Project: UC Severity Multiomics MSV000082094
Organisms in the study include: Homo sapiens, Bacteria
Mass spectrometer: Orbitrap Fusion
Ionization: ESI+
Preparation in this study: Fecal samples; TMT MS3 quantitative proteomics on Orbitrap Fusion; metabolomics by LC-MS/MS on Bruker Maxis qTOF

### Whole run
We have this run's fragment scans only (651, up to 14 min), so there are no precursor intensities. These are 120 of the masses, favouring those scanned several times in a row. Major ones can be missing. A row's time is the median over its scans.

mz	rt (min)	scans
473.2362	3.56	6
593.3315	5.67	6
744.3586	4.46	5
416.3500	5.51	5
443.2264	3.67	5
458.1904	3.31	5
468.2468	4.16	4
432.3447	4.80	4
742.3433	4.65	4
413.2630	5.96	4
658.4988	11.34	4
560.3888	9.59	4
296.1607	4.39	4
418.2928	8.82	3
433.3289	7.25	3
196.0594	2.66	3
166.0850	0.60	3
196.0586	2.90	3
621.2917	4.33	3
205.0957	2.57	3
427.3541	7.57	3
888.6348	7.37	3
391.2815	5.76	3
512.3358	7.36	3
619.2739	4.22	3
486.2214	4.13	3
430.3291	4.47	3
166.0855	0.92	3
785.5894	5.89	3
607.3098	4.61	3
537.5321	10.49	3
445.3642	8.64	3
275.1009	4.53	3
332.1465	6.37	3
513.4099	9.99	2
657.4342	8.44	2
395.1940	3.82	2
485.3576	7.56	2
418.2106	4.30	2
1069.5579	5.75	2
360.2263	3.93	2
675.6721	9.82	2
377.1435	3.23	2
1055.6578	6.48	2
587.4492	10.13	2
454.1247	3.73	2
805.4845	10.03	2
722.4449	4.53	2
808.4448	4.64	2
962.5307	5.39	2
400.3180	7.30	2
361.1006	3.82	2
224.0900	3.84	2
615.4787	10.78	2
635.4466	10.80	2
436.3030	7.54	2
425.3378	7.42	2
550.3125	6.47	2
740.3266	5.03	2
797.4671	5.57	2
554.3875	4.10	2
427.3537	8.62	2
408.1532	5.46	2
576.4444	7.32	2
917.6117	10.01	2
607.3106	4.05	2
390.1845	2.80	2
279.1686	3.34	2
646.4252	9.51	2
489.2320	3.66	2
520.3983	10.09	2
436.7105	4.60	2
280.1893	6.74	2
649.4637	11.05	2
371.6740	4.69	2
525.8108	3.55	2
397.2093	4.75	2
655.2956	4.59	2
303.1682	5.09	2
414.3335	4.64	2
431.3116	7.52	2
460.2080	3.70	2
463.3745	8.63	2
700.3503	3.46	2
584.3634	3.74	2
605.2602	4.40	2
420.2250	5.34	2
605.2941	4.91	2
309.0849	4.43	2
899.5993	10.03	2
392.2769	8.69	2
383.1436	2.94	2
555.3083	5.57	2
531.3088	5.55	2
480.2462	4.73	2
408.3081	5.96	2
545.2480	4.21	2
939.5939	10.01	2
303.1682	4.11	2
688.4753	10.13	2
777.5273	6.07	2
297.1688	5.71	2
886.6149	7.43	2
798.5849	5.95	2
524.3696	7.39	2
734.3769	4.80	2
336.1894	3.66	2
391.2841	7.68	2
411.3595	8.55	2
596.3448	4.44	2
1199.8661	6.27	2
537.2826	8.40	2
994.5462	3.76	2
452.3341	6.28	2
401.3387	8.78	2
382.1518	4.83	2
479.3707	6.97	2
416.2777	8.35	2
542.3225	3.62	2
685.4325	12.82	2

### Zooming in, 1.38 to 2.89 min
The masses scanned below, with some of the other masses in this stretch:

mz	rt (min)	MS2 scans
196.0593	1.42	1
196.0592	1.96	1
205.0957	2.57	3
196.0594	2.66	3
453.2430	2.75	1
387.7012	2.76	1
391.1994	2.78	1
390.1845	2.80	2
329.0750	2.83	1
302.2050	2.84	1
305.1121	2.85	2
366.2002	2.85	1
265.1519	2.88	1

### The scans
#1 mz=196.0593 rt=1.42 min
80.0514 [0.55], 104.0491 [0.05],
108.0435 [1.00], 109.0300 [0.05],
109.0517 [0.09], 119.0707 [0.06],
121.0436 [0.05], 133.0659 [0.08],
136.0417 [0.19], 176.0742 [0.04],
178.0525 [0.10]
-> Likely N-Acetyl Mesalazine, CC(=O)Nc1ccc(O)c(C(=O)O)c1 (C9H9NO4, [M+H]+). Likely class: Benzene and substituted derivatives. This scan alone may not settle the call.
Ranked candidates for C9H9NO4 [M+H]+:
- 80% N-Acetyl Mesalazine, CC(=O)Nc1ccc(O)c(C(=O)O)c1
- 20% other

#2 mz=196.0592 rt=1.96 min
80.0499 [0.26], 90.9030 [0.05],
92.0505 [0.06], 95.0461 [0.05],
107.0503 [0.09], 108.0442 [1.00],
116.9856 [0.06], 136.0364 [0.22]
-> Likely N-Acetyl Mesalazine, CC(=O)Nc1ccc(O)c(C(=O)O)c1 (C9H9NO4, [M+H]+). Likely class: Benzene and substituted derivatives. This scan alone may not settle the call.
Ranked candidates for C9H9NO4 [M+H]+:
- 80% N-Acetyl Mesalazine, CC(=O)Nc1ccc(O)c(C(=O)O)c1
- 20% other

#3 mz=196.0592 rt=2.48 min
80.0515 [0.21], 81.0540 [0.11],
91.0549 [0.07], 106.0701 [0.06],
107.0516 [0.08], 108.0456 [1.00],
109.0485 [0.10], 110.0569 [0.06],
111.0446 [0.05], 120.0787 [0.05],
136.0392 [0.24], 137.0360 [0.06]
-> Neutral losses: C2H4O2 to 136.0392. Ion formula C9H10NO4+; adduct and structure open. This scan alone may not settle the call.

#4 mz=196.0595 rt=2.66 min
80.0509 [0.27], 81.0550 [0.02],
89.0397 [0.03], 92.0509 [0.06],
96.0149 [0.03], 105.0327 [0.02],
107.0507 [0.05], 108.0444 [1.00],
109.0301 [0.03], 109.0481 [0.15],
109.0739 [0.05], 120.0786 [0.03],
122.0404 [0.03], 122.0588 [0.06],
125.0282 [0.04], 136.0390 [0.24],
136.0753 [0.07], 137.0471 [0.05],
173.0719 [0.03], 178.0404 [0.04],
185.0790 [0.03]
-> Neutral losses: C2H4O2 to 136.0390. Likely N-Acetyl Mesalazine, CC(=O)Nc1ccc(O)c(C(=O)O)c1 (C9H9NO4, [M+H]+). Likely class: Benzene and substituted derivatives. This scan alone may not settle the call.
Ranked candidates for C9H9NO4 [M+H]+:
- 80% N-Acetyl Mesalazine, CC(=O)Nc1ccc(O)c(C(=O)O)c1
- 20% other

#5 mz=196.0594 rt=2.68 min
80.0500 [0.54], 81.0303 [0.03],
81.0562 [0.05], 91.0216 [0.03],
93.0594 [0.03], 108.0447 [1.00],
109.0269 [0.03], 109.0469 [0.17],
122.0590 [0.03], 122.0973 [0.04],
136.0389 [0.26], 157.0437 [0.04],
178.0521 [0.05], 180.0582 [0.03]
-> Neutral losses: C2H4O2 to 136.0389. Likely N-Acetyl Mesalazine, CC(=O)Nc1ccc(O)c(C(=O)O)c1 (C9H9NO4, [M+H]+). Likely class: Benzene and substituted derivatives.
Ranked candidates for C9H9NO4 [M+H]+:
- 82% N-Acetyl Mesalazine, CC(=O)Nc1ccc(O)c(C(=O)O)c1
- 18% other

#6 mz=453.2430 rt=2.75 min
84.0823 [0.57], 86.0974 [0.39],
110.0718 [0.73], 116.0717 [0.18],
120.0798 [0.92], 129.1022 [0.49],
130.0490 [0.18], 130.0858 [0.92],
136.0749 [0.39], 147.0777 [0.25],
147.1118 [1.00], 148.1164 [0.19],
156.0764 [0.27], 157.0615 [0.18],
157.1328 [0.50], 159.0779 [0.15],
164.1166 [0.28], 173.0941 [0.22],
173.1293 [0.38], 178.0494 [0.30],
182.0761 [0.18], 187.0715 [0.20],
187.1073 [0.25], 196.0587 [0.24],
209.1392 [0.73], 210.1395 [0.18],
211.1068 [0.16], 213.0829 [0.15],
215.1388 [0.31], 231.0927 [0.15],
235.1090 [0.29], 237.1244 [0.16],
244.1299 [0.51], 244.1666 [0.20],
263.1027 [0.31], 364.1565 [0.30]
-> Fragments with one fitting formula: 147.1118 C6H15N2O2+, 130.0490 C5H8NO3+, 120.0798 C8H10N+. Commonly read as 120.0798 (phenylalanine immonium), though other structures fit.

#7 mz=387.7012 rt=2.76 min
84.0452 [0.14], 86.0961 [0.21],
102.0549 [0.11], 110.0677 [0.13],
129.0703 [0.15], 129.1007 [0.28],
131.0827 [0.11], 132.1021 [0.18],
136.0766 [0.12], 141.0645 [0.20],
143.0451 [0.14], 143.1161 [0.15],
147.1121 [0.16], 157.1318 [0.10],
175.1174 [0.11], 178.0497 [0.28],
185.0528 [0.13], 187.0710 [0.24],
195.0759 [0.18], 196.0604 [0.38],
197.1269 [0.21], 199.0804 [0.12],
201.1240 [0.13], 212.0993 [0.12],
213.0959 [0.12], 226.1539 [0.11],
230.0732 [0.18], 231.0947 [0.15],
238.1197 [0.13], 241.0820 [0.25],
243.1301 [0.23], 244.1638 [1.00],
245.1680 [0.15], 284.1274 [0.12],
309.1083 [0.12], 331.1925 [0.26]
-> Fragments with one fitting formula: 132.1021 C6H14NO2+, 129.0703 C10H9+, 102.0549 C4H8NO2+, 86.0961 C5H12N+, 84.0452 C4H6NO+. Commonly read as 86.0961 (leucine or isoleucine immonium), though other structures fit.

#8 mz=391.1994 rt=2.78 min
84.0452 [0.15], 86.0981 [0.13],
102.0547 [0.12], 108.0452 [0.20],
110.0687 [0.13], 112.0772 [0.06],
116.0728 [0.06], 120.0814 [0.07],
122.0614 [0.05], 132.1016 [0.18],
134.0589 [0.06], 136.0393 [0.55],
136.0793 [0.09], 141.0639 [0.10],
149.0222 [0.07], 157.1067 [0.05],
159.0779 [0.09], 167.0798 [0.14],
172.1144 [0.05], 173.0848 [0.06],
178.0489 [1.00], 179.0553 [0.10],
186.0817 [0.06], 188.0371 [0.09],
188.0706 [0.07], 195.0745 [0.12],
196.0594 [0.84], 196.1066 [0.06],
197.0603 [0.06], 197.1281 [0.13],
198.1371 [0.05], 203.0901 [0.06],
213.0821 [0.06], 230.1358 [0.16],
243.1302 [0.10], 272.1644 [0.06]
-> Fragments with one fitting formula: 120.0814 C8H10N+, 108.0452 C6H6NO+, 102.0547 C4H8NO2+, 84.0452 C4H6NO+.

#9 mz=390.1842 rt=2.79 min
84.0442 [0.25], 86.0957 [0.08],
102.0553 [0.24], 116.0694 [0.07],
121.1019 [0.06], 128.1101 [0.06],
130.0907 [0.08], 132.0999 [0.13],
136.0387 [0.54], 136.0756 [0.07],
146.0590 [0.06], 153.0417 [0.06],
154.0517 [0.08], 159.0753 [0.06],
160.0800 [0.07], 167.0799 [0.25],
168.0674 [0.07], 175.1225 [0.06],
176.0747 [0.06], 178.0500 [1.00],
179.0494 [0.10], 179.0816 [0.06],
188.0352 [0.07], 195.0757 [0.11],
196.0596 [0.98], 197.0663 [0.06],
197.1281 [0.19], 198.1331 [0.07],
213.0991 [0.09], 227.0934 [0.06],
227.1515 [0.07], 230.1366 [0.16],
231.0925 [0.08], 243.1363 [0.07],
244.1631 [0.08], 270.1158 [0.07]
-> Fragments with one fitting formula: 159.0753 C6H11N2O3+, 116.0694 C5H10NO2+, 102.0553 C4H8NO2+, 86.0957 C5H12N+, 84.0442 C4H6NO+. Commonly read as 84.0442 (glutamate or glutamine fragment), though other structures fit.

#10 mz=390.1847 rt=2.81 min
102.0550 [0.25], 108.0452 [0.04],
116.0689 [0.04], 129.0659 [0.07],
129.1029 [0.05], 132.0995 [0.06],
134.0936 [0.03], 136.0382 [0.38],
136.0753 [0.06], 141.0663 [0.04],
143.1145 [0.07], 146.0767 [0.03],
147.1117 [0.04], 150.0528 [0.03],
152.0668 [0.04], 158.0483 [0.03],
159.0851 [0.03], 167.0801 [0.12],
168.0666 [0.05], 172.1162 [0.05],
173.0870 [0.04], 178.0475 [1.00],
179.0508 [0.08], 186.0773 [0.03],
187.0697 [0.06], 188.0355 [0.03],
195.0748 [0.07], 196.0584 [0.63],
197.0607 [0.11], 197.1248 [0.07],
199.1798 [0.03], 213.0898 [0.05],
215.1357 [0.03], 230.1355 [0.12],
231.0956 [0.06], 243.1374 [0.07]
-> Fragments with one fitting formula: 129.1029 C6H13N2O+, 102.0550 C4H8NO2+.

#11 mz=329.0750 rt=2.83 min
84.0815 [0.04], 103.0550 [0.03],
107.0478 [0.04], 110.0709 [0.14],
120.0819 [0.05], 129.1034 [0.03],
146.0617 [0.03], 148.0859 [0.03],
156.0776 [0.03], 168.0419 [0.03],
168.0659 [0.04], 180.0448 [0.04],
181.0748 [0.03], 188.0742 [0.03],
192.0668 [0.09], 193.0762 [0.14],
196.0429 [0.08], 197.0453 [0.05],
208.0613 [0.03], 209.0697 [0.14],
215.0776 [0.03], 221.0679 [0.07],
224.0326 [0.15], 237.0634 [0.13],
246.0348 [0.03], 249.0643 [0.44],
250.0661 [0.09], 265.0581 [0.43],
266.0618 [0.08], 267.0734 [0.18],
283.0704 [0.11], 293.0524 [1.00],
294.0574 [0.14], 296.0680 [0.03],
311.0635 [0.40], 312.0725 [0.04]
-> Assigned product ions: 293.0524 C16H9N2O4+, 249.0643 C15H9N2O2+. C16H13N2O6+; most likely C16H12N2O6 as [M+H]+. No structure assigned.
Ranked candidates for C16H12N2O6 [M+H]+:
- 11% Actinocin, Cc1c2oc3c(C)ccc(C(=O)O)c3nc-2c(C(=O)O)c(N)c1=O
- 89% other

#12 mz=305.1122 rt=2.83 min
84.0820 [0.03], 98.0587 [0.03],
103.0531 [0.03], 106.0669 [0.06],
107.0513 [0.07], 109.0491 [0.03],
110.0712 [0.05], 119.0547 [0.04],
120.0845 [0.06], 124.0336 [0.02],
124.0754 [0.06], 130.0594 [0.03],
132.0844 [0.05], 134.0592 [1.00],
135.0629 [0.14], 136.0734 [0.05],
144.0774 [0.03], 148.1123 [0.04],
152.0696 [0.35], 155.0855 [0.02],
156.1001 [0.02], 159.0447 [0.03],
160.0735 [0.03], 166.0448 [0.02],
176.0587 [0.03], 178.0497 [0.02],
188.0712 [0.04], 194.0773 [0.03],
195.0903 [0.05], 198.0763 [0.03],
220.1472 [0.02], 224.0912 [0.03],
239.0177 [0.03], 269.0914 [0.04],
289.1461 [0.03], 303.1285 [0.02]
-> Best ion formula, uncertain: C15H17N2O5+.

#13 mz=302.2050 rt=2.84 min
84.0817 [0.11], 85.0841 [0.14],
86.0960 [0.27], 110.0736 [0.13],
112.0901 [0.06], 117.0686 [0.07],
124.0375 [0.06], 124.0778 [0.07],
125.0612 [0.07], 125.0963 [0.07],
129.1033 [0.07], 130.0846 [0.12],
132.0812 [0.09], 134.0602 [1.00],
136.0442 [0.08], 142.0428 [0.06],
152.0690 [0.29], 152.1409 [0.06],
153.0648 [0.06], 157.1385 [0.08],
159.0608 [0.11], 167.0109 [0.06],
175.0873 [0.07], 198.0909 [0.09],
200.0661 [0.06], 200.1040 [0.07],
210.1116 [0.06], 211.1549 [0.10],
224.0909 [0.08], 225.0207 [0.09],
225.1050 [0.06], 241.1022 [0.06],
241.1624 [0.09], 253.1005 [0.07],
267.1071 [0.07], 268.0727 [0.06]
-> Best ion formula, uncertain: C14H28N3O4+. The call may need more than this one scan.

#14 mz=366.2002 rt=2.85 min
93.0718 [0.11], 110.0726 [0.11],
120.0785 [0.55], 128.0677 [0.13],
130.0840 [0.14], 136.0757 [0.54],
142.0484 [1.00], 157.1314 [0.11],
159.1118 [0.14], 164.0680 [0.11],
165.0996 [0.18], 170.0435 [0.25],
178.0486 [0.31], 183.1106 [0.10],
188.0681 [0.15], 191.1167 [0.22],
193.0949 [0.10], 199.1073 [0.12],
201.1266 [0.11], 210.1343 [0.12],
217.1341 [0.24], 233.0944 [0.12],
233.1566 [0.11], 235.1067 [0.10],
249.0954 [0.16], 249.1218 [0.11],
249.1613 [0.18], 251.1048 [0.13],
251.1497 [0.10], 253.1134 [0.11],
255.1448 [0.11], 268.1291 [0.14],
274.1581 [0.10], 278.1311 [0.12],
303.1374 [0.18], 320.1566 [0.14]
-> Fragments: 178.0486 C9H8NO3+, 170.0435 C7H8NO4+, 142.0484 C6H8NO3+, 136.0757 C8H10NO+. Best ion formula, uncertain: C18H28N3O5+.

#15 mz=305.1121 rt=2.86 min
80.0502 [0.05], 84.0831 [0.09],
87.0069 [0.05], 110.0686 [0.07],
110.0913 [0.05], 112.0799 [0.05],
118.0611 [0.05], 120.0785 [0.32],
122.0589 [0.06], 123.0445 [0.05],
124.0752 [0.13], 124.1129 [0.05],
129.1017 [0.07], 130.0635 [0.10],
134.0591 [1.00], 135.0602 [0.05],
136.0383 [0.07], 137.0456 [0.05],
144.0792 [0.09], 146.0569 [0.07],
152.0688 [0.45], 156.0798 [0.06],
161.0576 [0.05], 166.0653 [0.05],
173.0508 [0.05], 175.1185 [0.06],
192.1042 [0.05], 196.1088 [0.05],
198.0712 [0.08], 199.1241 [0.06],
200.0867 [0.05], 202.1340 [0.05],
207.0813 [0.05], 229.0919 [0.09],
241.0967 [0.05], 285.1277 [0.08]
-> C15H17N2O5+; most likely C15H16N2O5 as [M+H]+. No structure assigned. Likely class: Pyridines and derivatives. This scan alone may not settle the call.

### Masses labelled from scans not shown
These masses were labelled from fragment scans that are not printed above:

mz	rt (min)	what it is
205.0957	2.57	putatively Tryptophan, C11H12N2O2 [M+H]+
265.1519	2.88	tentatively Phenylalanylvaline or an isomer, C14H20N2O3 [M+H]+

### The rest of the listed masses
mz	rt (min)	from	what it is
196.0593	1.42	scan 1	likely N-Acetyl Mesalazine, C9H9NO4 [M+H]+
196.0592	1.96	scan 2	likely N-Acetyl Mesalazine, C9H9NO4 [M+H]+
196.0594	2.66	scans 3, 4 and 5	likely N-Acetyl Mesalazine, C9H9NO4 [M+H]+
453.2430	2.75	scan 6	unknown
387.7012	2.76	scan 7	unknown
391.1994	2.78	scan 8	unknown
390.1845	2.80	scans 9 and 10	unknown
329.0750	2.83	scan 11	probably C16H12N2O6 [M+H]+
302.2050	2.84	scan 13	tentatively C14H28N3O4+
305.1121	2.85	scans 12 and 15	probably C15H16N2O5 [M+H]+
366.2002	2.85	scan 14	tentatively C18H28N3O5+